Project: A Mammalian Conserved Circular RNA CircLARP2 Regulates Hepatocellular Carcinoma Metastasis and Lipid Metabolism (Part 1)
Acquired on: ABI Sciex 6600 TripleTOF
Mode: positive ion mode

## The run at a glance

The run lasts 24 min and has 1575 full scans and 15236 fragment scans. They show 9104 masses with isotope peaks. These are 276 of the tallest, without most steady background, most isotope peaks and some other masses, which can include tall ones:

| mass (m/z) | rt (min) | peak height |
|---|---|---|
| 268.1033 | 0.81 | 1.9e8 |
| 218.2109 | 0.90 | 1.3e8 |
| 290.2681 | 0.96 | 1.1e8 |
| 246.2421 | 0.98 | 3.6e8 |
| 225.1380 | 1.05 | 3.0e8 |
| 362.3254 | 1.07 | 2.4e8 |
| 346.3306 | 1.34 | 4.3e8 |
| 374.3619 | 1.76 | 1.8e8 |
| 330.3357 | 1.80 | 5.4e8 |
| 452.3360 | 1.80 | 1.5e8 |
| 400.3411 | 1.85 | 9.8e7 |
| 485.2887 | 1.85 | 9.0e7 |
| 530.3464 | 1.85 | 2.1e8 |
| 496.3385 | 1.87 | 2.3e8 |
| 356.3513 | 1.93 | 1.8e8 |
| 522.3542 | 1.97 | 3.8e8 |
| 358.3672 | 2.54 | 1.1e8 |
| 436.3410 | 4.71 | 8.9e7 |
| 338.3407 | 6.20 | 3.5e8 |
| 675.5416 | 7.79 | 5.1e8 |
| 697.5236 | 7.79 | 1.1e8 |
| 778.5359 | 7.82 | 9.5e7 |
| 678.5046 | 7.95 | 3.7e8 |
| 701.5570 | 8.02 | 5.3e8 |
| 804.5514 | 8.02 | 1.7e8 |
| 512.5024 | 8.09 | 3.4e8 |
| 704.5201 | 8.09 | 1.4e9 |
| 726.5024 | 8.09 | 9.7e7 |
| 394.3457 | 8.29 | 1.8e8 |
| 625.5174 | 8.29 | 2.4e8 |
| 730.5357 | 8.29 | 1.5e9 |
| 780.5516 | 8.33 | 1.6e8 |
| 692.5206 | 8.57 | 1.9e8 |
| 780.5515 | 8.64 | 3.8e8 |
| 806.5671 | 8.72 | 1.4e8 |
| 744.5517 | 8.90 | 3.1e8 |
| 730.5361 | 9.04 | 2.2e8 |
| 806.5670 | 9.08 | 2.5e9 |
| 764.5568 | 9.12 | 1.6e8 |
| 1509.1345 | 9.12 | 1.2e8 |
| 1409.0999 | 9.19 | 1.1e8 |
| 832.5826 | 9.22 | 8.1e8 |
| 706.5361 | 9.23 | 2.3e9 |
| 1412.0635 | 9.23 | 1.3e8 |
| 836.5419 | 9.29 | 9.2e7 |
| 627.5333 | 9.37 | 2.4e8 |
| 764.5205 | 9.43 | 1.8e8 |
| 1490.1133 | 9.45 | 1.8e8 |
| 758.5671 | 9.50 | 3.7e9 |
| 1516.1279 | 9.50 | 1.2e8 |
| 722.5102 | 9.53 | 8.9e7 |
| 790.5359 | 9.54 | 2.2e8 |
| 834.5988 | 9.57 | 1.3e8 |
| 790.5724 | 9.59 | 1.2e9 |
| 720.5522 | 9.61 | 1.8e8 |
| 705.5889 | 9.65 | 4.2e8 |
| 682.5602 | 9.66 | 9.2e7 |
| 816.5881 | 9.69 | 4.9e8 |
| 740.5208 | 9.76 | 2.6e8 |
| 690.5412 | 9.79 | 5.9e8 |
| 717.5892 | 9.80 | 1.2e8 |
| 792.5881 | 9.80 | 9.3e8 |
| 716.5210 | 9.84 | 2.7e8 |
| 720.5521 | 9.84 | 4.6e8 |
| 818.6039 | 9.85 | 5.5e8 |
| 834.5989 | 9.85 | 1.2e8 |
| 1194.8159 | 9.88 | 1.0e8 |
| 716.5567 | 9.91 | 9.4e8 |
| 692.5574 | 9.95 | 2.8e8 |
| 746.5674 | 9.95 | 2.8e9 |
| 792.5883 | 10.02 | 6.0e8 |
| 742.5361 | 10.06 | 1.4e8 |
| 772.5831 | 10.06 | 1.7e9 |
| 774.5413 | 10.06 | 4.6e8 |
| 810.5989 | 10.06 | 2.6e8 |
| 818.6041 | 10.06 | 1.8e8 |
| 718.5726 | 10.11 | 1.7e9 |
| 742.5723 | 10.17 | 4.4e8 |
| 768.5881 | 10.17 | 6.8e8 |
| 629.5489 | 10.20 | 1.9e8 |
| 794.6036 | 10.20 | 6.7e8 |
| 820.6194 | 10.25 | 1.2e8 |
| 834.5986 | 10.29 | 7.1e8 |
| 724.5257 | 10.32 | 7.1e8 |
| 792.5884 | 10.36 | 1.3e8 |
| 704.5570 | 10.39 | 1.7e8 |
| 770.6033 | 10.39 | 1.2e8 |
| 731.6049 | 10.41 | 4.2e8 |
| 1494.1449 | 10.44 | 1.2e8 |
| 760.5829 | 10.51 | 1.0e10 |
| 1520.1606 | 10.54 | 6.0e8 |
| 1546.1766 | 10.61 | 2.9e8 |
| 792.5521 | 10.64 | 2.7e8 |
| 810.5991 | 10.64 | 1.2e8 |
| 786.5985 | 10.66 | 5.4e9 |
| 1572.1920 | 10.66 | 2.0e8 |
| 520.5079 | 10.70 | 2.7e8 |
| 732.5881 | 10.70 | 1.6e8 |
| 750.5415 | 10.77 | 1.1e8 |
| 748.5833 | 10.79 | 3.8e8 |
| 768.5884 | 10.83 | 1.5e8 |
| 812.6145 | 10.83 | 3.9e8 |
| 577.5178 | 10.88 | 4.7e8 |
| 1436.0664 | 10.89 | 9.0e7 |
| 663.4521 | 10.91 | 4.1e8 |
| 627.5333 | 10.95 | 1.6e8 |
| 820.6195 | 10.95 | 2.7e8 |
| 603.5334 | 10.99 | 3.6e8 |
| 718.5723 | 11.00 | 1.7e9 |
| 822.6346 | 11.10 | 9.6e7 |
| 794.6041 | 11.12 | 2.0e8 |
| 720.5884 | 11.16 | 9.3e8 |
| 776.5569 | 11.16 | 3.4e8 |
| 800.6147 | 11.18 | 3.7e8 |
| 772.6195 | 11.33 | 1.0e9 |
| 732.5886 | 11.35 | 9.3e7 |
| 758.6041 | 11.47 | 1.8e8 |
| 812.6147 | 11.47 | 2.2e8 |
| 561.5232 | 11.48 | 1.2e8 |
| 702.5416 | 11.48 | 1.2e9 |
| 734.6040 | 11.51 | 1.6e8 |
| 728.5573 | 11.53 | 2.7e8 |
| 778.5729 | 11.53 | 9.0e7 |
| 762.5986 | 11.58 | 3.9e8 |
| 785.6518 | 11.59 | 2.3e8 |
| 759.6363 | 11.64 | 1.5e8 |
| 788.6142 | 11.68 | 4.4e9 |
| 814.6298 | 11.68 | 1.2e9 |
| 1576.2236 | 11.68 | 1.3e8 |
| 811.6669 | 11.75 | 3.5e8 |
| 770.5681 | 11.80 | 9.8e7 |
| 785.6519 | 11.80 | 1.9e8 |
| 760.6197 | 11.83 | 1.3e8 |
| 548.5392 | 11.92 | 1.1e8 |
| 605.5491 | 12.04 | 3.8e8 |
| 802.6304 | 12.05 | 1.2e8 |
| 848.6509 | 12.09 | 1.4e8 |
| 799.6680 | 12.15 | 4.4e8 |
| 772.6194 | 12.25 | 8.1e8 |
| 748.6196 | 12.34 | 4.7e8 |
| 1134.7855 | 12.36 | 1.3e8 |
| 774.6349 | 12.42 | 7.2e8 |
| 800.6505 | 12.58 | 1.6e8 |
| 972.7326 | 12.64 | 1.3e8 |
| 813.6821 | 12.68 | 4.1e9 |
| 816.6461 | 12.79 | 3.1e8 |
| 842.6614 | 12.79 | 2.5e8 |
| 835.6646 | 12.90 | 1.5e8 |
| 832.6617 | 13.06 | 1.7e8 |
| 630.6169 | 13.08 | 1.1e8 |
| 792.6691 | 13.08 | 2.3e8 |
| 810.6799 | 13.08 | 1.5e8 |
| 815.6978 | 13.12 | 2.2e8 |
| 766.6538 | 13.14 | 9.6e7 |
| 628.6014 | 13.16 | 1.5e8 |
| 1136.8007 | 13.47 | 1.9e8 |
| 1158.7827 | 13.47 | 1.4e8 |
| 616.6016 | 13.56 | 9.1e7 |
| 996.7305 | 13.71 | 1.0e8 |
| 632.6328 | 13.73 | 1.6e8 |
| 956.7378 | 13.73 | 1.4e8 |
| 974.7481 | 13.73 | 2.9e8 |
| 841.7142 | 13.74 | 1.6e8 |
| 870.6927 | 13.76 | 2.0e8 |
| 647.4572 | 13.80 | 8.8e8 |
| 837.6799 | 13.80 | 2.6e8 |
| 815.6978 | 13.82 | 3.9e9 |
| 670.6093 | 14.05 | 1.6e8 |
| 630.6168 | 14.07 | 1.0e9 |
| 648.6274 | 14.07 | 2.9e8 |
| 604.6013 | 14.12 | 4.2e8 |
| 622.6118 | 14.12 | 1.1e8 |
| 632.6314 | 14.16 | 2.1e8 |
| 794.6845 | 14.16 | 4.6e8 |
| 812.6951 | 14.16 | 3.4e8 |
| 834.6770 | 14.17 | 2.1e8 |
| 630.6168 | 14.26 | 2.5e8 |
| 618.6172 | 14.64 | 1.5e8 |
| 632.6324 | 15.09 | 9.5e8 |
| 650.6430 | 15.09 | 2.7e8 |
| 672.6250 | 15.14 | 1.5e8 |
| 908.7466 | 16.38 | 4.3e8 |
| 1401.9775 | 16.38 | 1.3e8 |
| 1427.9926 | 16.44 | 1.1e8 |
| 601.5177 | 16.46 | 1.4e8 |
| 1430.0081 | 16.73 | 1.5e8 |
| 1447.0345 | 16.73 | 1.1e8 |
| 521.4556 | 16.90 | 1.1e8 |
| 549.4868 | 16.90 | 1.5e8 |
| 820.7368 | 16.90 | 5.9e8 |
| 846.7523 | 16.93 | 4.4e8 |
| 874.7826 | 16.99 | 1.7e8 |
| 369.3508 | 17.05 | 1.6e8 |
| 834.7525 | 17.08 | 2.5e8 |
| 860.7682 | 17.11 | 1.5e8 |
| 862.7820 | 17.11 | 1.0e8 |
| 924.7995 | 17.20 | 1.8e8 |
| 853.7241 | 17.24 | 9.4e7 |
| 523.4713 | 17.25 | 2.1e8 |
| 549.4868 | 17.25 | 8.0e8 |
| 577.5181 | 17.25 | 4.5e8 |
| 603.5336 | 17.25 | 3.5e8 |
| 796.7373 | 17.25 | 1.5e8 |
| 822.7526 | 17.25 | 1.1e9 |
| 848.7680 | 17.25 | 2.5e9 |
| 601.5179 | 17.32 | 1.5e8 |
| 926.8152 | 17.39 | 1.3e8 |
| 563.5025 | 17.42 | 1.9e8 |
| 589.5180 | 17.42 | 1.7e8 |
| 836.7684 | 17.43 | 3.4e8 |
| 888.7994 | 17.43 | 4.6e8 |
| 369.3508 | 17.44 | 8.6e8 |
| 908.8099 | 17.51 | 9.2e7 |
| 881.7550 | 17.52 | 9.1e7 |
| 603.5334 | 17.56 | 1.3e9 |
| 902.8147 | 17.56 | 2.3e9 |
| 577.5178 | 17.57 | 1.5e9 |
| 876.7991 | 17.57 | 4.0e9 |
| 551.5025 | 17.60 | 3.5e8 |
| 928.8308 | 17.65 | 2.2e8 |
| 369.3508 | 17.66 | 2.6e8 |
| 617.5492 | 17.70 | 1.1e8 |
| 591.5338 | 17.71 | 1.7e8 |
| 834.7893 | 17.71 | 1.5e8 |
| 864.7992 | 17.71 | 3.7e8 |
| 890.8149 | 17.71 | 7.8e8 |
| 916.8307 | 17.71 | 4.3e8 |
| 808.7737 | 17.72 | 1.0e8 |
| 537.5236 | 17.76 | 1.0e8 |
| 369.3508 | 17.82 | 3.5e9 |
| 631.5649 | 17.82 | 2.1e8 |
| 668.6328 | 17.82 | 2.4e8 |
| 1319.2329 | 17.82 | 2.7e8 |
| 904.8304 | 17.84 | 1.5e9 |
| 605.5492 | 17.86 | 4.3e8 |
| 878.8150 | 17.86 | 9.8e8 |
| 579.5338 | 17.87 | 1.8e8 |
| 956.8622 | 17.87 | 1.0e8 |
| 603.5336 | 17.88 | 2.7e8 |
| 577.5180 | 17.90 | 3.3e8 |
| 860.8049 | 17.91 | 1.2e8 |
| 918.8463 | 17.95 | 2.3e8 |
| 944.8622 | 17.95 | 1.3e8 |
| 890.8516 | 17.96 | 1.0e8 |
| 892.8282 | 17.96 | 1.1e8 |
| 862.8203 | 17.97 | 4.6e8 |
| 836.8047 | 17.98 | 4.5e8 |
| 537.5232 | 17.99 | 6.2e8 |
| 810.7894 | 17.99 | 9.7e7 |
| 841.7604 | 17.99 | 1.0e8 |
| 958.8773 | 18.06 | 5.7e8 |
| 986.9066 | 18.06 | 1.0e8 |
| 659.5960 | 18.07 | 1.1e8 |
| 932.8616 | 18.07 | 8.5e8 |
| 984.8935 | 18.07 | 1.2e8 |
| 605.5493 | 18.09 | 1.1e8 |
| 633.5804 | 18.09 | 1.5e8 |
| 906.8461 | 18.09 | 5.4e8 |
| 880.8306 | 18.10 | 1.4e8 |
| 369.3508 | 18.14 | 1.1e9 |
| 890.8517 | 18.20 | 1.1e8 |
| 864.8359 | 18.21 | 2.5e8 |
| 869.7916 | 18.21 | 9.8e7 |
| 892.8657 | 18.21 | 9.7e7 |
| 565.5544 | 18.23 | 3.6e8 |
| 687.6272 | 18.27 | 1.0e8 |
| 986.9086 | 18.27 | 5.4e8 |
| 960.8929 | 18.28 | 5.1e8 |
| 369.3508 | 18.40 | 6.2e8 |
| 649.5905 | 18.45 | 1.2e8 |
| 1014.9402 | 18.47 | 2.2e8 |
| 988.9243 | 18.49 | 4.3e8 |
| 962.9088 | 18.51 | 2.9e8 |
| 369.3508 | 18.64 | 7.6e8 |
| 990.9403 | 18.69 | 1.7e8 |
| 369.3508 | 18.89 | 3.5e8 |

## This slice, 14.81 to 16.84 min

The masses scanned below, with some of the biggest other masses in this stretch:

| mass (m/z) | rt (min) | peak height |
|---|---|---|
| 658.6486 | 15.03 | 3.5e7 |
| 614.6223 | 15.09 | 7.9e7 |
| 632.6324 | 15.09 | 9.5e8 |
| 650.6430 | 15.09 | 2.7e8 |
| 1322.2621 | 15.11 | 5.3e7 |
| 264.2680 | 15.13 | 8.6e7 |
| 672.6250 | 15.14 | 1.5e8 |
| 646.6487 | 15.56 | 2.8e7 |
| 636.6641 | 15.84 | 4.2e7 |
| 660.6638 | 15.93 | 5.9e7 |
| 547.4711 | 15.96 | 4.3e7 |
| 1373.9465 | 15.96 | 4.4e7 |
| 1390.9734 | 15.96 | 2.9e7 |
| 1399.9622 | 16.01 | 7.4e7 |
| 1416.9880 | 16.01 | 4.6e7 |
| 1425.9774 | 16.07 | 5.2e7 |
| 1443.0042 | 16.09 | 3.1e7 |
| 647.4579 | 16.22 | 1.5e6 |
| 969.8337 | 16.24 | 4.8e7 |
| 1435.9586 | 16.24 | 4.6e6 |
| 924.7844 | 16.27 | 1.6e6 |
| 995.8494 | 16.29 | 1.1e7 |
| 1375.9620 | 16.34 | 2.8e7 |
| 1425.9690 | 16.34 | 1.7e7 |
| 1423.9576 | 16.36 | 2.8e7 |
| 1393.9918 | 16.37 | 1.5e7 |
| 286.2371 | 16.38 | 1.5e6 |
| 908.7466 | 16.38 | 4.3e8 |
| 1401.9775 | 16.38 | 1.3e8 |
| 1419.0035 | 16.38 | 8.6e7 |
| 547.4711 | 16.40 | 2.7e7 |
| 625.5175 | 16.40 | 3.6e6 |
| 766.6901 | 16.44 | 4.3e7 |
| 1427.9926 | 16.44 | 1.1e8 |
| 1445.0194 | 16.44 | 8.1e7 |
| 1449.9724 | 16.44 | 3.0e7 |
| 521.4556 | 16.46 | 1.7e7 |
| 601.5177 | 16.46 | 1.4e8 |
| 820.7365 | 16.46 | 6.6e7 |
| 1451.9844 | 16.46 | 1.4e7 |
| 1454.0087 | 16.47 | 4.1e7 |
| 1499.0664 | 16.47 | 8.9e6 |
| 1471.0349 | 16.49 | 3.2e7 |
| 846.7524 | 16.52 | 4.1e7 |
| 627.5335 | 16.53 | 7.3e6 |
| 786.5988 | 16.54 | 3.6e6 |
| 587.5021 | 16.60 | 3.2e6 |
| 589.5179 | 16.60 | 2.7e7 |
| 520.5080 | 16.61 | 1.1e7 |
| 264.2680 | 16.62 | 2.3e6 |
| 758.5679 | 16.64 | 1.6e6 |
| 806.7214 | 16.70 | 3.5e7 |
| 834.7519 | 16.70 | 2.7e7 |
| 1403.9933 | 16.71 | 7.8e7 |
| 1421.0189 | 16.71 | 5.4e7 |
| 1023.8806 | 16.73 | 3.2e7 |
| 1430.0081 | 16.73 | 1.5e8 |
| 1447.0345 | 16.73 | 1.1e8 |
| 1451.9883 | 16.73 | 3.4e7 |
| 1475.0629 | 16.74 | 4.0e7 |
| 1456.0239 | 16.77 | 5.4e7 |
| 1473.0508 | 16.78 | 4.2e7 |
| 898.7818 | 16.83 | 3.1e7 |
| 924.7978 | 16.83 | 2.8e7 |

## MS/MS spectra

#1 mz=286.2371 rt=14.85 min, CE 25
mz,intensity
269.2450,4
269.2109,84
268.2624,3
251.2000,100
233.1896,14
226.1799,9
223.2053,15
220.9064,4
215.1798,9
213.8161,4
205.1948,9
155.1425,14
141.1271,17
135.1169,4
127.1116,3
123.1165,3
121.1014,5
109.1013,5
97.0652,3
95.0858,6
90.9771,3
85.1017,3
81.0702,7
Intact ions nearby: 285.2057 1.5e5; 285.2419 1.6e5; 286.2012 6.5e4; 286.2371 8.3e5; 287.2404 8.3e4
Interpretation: Ion C16H32NO3+, likely [M+NH4]+ of C16H28O3; structure open.
Peak assignments: 269.2109 = C16H29O3+ (loss of NH3) | 251.2000 = C16H27O2+ (loss of H2O + NH3) | 233.1896 = C16H25O+ (loss of 2 H2O + NH3) | 226.1799 = C13H24NO2+ (loss of C3H8O) | 223.2053 = C15H27O+ (loss of CH5NO2) | 215.1798 = C16H23+ | 205.1948 = C15H25+ | 155.1425 = C10H19O+ (loss of C6H13NO2) | 141.1271 = C9H17O+ (loss of C7H15NO2) | 135.1169 = C10H15+ | 121.1014 = C9H13+ | 109.1013 = C8H13+ (loss of C8H19NO3) | 95.0858 = C7H11+ (loss of C9H21NO3) | 81.0702 = C6H9+

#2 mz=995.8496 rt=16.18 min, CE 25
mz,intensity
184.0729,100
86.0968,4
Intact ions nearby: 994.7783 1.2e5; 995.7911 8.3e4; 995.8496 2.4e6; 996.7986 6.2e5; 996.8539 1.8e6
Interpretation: Best ion formula, uncertain: C59H116N2O7P+.
Peak assignments: 184.0729 = C5H15NO4P+ | 86.0968 = C5H12N+

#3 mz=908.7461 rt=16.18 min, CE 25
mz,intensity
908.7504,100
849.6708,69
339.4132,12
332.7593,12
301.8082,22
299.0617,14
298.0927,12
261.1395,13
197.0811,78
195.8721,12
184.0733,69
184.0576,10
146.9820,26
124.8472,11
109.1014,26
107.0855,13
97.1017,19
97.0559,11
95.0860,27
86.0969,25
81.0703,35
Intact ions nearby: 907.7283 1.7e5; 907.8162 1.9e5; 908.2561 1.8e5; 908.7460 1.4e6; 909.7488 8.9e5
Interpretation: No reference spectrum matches. No formula scored well. By mass alone: 109.1014 C8H13+, 107.0855 C8H11+, 97.1017 C7H13+, 95.0860 C7H11+, 86.0969 C5H12N+, 81.0703 C6H9+.

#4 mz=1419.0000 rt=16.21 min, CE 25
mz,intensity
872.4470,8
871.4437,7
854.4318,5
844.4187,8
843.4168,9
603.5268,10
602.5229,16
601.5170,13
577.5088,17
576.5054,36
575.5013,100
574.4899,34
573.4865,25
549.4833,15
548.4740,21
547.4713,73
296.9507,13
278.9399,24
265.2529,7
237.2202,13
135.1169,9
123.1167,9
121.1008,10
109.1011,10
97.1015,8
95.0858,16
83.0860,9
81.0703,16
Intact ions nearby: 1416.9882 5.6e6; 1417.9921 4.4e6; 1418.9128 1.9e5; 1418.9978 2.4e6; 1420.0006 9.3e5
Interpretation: Ion formula C77H146NO17P2+; adduct and structure open. A better scan would help confirm this. Some main peaks are unassigned, so the spectrum may be mixed.

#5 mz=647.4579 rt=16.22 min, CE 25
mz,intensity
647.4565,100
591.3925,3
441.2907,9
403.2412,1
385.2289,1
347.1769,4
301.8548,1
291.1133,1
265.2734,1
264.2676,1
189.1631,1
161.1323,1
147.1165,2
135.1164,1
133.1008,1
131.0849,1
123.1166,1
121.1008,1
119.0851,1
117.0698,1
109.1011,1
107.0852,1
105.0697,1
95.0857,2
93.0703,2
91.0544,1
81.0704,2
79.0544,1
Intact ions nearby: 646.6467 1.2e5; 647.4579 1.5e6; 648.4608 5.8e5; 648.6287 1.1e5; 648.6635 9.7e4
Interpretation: Ion C42H64O3P+, likely [M+H]+ of C42H63O3P; structure open. Class: Benzene and substituted derivatives.
Candidates for C42H63O3P [M+H]+, with the chance of each: Irgafos 168, CC(C)(C)c1ccc(OP(Oc2ccc(C(C)(C)C)cc2C(C)(C)C)Oc2ccc(C(C)(C)C)cc2C(C)(C)C)c(C(C)(C)C)c1, p=19% | tris(3,5-ditert-butylphenyl) phosphite, CC(C)(C)c1cc(OP(Oc2cc(C(C)(C)C)cc(C(C)(C)C)c2)Oc2cc(C(C)(C)C)cc(C(C)(C)C)c2)cc(C(C)(C)C)c1, p=3% | not listed, p=78%
Peak assignments: 647.4565 = precursor | 403.2412 = C24H36O3P+ | 347.1769 = C20H28O3P+ | 189.1631 = C14H21+ | 161.1323 = C12H17+ | 147.1165 = C11H15+ | 135.1164 = C10H15+ | 133.1008 = C10H13+ | 131.0849 = C10H11+ | 123.1166 = C9H15+ | 121.1008 = C9H13+ | 119.0851 = C9H11+ | 117.0698 = C9H9+ | 109.1011 = C8H13+ | 107.0852 = C8H11+ | 105.0697 = C8H9+ | 95.0857 = C7H11+ | 93.0703 = C7H9+ | 91.0544 = C7H7+ | 81.0704 = C6H9+ | 79.0544 = C6H7+

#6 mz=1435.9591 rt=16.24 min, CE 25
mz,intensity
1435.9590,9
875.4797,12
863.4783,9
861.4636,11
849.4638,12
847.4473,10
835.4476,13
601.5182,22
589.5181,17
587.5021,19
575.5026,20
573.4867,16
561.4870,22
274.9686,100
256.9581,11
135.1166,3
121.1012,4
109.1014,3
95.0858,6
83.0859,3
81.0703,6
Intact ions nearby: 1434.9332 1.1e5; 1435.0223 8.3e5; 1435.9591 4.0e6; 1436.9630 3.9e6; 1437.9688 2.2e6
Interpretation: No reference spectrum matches. No formula scored well. By mass alone: 95.0858 C7H11+, 81.0703 C6H9+.

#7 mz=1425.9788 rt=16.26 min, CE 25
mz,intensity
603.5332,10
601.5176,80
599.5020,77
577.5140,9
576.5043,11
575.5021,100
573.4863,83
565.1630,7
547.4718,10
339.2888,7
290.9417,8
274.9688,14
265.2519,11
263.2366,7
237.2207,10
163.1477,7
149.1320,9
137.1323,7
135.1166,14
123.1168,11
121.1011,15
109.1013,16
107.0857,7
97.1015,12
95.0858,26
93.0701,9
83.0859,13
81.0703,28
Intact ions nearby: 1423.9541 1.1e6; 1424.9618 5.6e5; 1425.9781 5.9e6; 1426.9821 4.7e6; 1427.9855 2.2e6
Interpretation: Ion formula C79H143O17P2+; adduct and structure open. Some main peaks are unassigned, so the spectrum may be mixed.

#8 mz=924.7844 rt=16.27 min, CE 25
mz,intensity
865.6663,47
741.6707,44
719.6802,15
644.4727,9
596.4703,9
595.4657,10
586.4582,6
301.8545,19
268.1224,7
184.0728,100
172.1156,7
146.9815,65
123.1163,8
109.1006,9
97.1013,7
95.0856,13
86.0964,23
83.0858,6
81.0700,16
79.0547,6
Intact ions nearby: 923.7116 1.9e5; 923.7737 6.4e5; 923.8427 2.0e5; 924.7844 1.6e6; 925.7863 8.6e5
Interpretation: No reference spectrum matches. No formula scored well. By mass alone: 97.1013 C7H13+, 95.0856 C7H11+, 86.0964 C5H12N+, 83.0858 C6H11+, 81.0700 C6H9+, 79.0547 C6H7+.

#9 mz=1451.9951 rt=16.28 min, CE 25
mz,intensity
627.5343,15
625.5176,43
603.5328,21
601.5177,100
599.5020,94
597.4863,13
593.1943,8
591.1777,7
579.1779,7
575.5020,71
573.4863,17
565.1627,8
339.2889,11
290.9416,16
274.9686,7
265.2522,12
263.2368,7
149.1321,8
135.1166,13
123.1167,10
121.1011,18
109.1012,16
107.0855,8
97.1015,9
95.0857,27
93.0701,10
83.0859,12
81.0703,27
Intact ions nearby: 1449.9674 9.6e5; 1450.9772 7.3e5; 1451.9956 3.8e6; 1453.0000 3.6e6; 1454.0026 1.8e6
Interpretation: Best ion formula, uncertain: C81H145O17P2+. This ion alone may not settle the call. Some main peaks are unassigned, so the spectrum may be mixed.

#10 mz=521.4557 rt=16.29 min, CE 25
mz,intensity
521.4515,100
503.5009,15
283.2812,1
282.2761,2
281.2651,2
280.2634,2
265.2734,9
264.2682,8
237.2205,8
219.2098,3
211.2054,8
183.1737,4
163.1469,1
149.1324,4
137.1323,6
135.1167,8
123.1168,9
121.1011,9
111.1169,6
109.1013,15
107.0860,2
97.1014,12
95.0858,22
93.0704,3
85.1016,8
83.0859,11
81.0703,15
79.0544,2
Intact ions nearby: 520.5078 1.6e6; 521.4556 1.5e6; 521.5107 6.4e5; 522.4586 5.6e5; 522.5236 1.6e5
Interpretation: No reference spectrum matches. No formula scored well. By mass alone: 149.1324 C11H17+, 137.1323 C10H17+, 135.1167 C10H15+, 123.1168 C9H15+, 121.1011 C9H13+, 111.1169 C8H15+, 109.1013 C8H13+, 107.0860 C8H11+, 97.1014 C7H13+, 95.0858 C7H11+, 93.0704 C7H9+, 85.1016 C6H13+, 83.0859 C6H11+, 81.0703 C6H9+, 79.0544 C6H7+.

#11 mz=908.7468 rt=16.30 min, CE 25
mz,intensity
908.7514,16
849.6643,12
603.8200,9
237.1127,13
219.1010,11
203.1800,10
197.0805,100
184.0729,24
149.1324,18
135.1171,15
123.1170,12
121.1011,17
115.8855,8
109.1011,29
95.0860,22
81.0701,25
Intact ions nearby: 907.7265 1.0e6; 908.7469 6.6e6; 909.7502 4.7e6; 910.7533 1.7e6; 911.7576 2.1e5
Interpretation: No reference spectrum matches. No formula scored well. By mass alone: 149.1324 C11H17+, 135.1171 C10H15+, 123.1170 C9H15+, 121.1011 C9H13+, 109.1011 C8H13+, 95.0860 C7H11+, 81.0701 C6H9+.

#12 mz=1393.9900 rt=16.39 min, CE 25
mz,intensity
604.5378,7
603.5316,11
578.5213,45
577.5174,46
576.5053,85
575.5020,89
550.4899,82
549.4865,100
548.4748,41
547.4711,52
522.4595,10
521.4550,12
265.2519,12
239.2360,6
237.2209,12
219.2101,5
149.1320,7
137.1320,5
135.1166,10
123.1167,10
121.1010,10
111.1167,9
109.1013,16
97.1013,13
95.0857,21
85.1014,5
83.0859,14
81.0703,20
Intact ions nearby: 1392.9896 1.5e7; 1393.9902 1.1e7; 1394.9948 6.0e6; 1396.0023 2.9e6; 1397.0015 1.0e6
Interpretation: Ion formula C75H144NO17P2+; adduct and structure open. What was isolated is the M+1 isotope of that ion.

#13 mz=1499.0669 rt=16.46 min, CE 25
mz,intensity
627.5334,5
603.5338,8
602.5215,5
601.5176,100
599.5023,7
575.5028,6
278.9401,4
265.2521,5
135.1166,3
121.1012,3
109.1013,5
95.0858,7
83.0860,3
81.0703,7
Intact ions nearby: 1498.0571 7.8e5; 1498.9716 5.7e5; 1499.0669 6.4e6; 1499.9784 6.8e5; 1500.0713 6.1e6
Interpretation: Best ion formula, uncertain: C83H154NO17P2+. Some main peaks are unassigned, so the spectrum may be mixed.

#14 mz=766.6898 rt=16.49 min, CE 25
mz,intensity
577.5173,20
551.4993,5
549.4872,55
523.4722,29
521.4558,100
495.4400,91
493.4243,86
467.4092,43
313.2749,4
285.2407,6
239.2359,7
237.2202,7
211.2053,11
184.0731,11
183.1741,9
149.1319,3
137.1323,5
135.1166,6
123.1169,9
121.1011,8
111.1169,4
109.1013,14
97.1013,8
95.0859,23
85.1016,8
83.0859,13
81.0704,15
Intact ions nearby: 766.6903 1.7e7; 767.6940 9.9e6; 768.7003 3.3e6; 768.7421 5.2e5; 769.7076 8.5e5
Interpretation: Level 3: TG 44:1 | C47H88O6 | [M+NH4]+. Sum composition; the individual chains are not resolved.
Peak assignments: 549.4872 = C35H65O4+ | 523.4722 = C33H63O4+ | 521.4558 = C33H61O4+ | 495.4400 = C31H59O4+ | 493.4243 = C31H57O4+ | 467.4092 = C29H55O4+ | 313.2749 = C19H37O3+ | 211.2053 = C14H27O+ | 183.1741 = C12H23O+ | 137.1323 = C10H17+ | 135.1166 = C10H15+ | 123.1169 = C9H15+ | 121.1011 = C9H13+ | 111.1169 = C8H15+ | 109.1013 = C8H13+ | 97.1013 = C7H13+ | 95.0859 = C7H11+ | 85.1016 = C6H13+ | 83.0859 = C6H11+ | 81.0704 = C6H9+

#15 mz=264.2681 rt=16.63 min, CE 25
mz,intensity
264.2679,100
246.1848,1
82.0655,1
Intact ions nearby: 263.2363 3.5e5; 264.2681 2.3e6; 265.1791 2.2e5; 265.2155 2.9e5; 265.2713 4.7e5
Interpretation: Ion formula C18H34N+; adduct and structure open. May be an in-source fragment.
Peak assignments: 264.2679 = precursor | 82.0655 = C5H8N+ (loss of C13H26)

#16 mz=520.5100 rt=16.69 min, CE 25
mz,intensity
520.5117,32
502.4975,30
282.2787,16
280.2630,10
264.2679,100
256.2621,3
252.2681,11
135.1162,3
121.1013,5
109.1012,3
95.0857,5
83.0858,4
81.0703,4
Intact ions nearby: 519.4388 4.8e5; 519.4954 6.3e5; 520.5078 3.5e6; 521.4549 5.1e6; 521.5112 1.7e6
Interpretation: The fragments point to ceramide: Cer 18:1;O2/16:0, C34H67NO3, [M+H-H2O]+.
Peak assignments: 520.5117 = precursor | 502.4975 = C34H64NO+ (loss of H2O) | 282.2787 = C18H36NO+ | 280.2630 = C18H34NO+ | 264.2679 = C18H34N+ | 252.2681 = C17H34N+ | 121.1013 = C9H13+ | 95.0857 = C7H11+

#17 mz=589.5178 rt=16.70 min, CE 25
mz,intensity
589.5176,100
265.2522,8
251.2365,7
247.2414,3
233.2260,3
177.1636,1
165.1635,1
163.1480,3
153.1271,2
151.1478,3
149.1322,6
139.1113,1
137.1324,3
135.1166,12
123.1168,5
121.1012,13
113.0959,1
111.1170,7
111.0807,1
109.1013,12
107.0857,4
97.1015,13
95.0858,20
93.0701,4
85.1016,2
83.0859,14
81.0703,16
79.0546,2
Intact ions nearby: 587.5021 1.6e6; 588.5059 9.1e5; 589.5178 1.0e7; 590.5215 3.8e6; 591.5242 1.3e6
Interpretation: Ion formula C38H69O4+; adduct and structure open. Class: Glycerolipids.
Peak assignments: 589.5176 = precursor | 265.2522 = C18H33O+ | 251.2365 = C17H31O+ | 247.2414 = C18H31+ | 233.2260 = C17H29+ | 177.1636 = C13H21+ | 165.1635 = C12H21+ | 163.1480 = C12H19+ | 153.1271 = C10H17O+ | 151.1478 = C11H19+ | 149.1322 = C11H17+ | 139.1113 = C9H15O+ | 137.1324 = C10H17+ | 135.1166 = C10H15+ | 123.1168 = C9H15+ | 121.1012 = C9H13+ | 113.0959 = C7H13O+ | 111.1170 = C8H15+ | 111.0807 = C7H11O+ | 109.1013 = C8H13+ | 107.0857 = C8H11+ | 97.1015 = C7H13+ | 95.0858 = C7H11+ | 93.0701 = C7H9+ | 85.1016 = C6H13+ | 83.0859 = C6H11+ | 81.0703 = C6H9+ | 79.0546 = C6H7+

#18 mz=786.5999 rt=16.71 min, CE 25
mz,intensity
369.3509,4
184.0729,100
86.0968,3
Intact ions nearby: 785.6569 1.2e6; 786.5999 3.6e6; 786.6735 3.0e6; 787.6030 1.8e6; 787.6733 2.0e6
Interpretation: Ion formula C44H85NO8P+; adduct and structure open.
Peak assignments: 369.3509 = C27H45+ | 184.0729 = C5H15NO4P+

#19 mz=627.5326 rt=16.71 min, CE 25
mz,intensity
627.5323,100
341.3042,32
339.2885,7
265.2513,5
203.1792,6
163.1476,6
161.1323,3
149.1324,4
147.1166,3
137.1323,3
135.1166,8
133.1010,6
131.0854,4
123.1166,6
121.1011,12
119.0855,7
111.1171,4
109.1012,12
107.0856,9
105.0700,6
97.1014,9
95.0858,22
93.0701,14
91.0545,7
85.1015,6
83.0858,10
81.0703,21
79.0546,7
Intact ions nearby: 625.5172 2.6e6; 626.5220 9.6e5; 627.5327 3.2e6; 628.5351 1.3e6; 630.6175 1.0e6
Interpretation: Ion C41H71O4+, likely [M+H-H2O]+ of C41H72O5; structure open. Class: Glycerolipids.
Peak assignments: 627.5323 = precursor | 341.3042 = C21H41O3+ | 203.1792 = C15H23+ | 163.1476 = C12H19+ | 161.1323 = C12H17+ | 149.1324 = C11H17+ | 147.1166 = C11H15+ | 137.1323 = C10H17+ | 135.1166 = C10H15+ | 133.1010 = C10H13+ | 131.0854 = C10H11+ | 123.1166 = C9H15+ | 121.1011 = C9H13+ | 119.0855 = C9H11+ | 111.1171 = C8H15+ | 109.1012 = C8H13+ | 107.0856 = C8H11+ | 105.0700 = C8H9+ | 97.1014 = C7H13+ | 95.0858 = C7H11+ | 93.0701 = C7H9+ | 91.0545 = C7H7+ | 85.1015 = C6H13+ | 83.0858 = C6H11+ | 81.0703 = C6H9+ | 79.0546 = C6H7+

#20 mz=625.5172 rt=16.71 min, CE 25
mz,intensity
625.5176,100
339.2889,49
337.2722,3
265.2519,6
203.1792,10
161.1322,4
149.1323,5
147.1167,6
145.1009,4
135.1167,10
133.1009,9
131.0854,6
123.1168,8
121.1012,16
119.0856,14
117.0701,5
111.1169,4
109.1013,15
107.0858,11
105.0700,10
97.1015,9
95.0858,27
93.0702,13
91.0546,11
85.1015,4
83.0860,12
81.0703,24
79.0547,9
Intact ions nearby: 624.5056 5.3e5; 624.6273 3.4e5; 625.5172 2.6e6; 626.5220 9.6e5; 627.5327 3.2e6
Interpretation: Ion formula C41H69O4+; adduct and structure open.
Peak assignments: 625.5176 = precursor | 339.2889 = C21H39O3+ | 265.2519 = C18H33O+ | 203.1792 = C15H23+ | 161.1322 = C12H17+ | 149.1323 = C11H17+ | 147.1167 = C11H15+ | 145.1009 = C11H13+ | 135.1167 = C10H15+ | 133.1009 = C10H13+ | 131.0854 = C10H11+ | 123.1168 = C9H15+ | 121.1012 = C9H13+ | 119.0856 = C9H11+ | 117.0701 = C9H9+ | 111.1169 = C8H15+ | 109.1013 = C8H13+ | 107.0858 = C8H11+ | 105.0700 = C8H9+ | 97.1015 = C7H13+ | 95.0858 = C7H11+ | 93.0702 = C7H9+ | 91.0546 = C7H7+ | 85.1015 = C6H13+ | 83.0860 = C6H11+ | 81.0703 = C6H9+ | 79.0547 = C6H7+

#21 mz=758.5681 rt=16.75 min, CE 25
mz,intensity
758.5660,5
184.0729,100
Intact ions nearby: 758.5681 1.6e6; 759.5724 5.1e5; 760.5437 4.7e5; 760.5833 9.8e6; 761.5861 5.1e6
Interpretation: Fragments are those of a phosphatidylcholine. Mass fits PC 34:2, C42H80NO8P, as [M+H]+.
Peak assignments: 758.5660 = precursor | 184.0729 = C5H15NO4P+

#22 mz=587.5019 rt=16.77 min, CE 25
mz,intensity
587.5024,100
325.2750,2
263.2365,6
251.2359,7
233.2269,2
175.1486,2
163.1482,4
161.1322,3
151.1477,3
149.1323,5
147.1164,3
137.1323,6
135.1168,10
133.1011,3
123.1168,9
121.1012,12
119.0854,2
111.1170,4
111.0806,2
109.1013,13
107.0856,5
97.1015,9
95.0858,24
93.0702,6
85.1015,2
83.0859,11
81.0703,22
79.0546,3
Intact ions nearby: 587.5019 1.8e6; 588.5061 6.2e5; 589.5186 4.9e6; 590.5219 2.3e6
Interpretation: Ion formula C38H67O4+; adduct and structure open.
Peak assignments: 587.5024 = precursor | 325.2750 = C20H37O3+ | 263.2365 = C18H31O+ | 233.2269 = C17H29+ | 175.1486 = C13H19+ | 163.1482 = C12H19+ | 161.1322 = C12H17+ | 151.1477 = C11H19+ | 149.1323 = C11H17+ | 147.1164 = C11H15+ | 137.1323 = C10H17+ | 135.1168 = C10H15+ | 133.1011 = C10H13+ | 123.1168 = C9H15+ | 121.1012 = C9H13+ | 119.0854 = C9H11+ | 111.1170 = C8H15+ | 111.0806 = C7H11O+ | 109.1013 = C8H13+ | 107.0856 = C8H11+ | 97.1015 = C7H13+ | 95.0858 = C7H11+ | 93.0702 = C7H9+ | 85.1015 = C6H13+ | 83.0859 = C6H11+ | 81.0703 = C6H9+ | 79.0546 = C6H7+

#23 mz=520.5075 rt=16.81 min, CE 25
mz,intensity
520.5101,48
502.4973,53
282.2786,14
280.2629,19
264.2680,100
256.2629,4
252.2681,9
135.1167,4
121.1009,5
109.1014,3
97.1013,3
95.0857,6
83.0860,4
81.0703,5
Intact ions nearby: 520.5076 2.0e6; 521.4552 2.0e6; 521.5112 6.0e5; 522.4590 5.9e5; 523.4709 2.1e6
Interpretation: Fragments are those of a ceramide. Mass fits Cer 18:1;O2/16:0, C34H67NO3, as [M+H-H2O]+.
Peak assignments: 520.5101 = precursor | 502.4973 = C34H64NO+ (loss of H2O) | 282.2786 = C18H36NO+ | 280.2629 = C18H34NO+ | 264.2680 = C18H34N+ | 252.2681 = C17H34N+ | 121.1009 = C9H13+ | 95.0857 = C7H11+ | 83.0860 = C6H11+ | 81.0703 = C6H9+

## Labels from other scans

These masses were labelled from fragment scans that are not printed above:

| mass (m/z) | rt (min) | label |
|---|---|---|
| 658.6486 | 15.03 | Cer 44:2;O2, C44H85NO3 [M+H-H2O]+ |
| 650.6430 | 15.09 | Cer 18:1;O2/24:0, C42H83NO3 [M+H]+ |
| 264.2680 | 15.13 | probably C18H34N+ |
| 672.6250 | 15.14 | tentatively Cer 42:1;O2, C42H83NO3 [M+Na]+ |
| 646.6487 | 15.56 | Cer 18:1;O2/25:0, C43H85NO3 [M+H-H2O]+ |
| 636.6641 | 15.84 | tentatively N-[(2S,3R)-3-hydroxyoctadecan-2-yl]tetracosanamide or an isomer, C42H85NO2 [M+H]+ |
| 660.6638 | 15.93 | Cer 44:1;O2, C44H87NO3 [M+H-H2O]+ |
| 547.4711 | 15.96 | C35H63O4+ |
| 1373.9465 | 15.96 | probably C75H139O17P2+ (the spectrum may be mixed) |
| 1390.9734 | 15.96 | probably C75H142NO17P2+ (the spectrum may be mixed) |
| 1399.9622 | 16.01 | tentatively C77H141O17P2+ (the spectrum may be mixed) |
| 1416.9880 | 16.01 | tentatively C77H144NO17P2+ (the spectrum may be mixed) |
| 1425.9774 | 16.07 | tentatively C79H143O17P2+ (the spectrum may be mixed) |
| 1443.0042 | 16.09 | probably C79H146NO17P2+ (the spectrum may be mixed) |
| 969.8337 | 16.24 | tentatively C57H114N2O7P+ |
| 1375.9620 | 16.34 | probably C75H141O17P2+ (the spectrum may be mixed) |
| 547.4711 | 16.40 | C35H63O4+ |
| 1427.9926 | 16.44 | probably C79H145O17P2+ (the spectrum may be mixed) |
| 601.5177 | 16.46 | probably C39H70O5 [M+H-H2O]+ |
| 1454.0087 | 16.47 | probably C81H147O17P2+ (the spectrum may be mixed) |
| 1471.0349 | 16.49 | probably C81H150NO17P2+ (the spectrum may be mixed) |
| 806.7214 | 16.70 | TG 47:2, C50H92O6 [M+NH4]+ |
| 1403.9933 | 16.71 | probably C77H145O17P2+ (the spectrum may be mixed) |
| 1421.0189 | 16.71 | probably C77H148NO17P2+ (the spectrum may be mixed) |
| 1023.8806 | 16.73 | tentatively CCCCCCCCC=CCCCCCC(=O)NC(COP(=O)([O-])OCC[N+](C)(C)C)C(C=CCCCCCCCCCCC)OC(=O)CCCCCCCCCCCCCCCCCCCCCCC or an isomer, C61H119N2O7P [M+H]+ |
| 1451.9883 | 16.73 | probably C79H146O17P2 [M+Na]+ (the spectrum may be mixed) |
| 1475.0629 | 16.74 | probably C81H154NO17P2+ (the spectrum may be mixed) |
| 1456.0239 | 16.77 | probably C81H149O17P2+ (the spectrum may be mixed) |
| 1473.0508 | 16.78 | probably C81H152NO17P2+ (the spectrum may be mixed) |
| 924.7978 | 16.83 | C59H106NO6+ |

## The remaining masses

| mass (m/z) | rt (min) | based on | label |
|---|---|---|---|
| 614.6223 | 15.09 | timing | probably [M+H-2H2O]+ of the molecule that gives 650.6430 (Cer 18:1;O2/24:0) |
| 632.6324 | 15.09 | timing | probably [M+H-H2O]+ of the molecule that gives 650.6430 (Cer 18:1;O2/24:0) |
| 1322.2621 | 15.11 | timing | probably [2M+Na]+ of the molecule that gives 650.6430 (Cer 18:1;O2/24:0) |
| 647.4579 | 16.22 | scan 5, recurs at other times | probably C42H63O3P [M+H]+ (perhaps background, or a peak's tail) |
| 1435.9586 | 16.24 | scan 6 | unknown |
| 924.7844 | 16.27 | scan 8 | unknown |
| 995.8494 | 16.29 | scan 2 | tentatively C59H116N2O7P+ |
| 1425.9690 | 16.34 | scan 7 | probably C79H143O17P2+ (the spectrum may be mixed) |
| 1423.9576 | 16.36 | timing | probably [M+Na]+ of the molecule that gives 1419.0035 (C77H142O17P2) |
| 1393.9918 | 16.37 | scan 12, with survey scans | probably an isotope peak of 1392.9886 |
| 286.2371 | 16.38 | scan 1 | probably C16H28O3 [M+NH4]+ |
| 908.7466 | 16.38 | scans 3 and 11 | unknown |
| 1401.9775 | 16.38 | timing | probably [M+H]+ of the molecule that gives 1419.0035 (C77H142O17P2) |
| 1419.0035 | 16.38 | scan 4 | probably C77H146NO17P2+ (the spectrum may be mixed), which with 1401.9775 and 1423.9576 fits [M+NH4]+ of C77H142O17P2 |
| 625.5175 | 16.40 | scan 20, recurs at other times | C41H69O4+ (perhaps background, or a peak's tail) |
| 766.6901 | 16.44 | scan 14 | TG 44:1, C47H88O6 [M+NH4]+ |
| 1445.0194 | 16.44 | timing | probably [M+NH4]+ of the molecule that gives 1427.9926 (C79H144O17P2) |
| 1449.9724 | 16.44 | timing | probably [M+Na]+ of the molecule that gives 1427.9926 (C79H144O17P2) |
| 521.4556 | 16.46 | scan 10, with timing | probably an in-source fragment of the molecule that gives 766.6901 (TG 44:1) |
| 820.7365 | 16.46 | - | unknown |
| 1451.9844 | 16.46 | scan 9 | tentatively C81H145O17P2+ (the spectrum may be mixed) |
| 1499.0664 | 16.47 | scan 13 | tentatively C83H154NO17P2+ (the spectrum may be mixed) |
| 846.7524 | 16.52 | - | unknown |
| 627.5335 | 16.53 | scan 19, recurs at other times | probably C41H72O5 [M+H-H2O]+ (perhaps background, or a peak's tail) |
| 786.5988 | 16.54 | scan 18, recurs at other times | C44H85NO8P+ (perhaps background, or a peak's tail) |
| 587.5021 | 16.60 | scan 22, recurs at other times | C38H67O4+ (perhaps background, or a peak's tail) |
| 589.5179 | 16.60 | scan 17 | C38H69O4+ |
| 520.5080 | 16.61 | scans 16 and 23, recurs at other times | Cer 18:1;O2/16:0, C34H67NO3 [M+H-H2O]+ (perhaps background, or a peak's tail) |
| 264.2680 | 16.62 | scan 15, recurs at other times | C18H34N+ (perhaps background, or a peak's tail) |
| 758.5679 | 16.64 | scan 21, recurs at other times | PC 34:2, C42H80NO8P [M+H]+ (perhaps background, or a peak's tail) |
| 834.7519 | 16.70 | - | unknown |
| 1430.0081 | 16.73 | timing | probably [M+H]+ of the molecule that gives 1451.9883 (C79H146O17P2) |
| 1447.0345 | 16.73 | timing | probably [M+NH4]+ of the molecule that gives 1451.9883 (C79H146O17P2) |
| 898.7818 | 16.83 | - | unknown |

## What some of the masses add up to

- At 15.09 min, 4 masses probably come from one molecule, Cer 18:1;O2/24:0 (C42H83NO3): 650.6430 [M+H]+, 632.6324 [M+H-H2O]+, 614.6223 [M+H-2H2O]+ and 1322.2621 [2M+Na]+.
- At 16.38 min, 3 masses probably come from one molecule, C77H142O17P2: 1419.0035 [M+NH4]+, 1401.9775 [M+H]+ and 1423.9576 [M+Na]+.
- At 16.44 min, 2 masses probably come from one molecule, TG 44:1 (C47H88O6): 766.6901 [M+NH4]+ and 521.4556 fragment.
- At 16.44 min, 3 masses probably come from one molecule, C79H144O17P2: 1427.9926 [M+H]+, 1449.9724 [M+Na]+ and 1445.0194 [M+NH4]+.
- At 16.73 min, 3 masses probably come from one molecule, C79H146O17P2: 1451.9883 [M+Na]+, 1430.0081 [M+H]+ and 1447.0345 [M+NH4]+.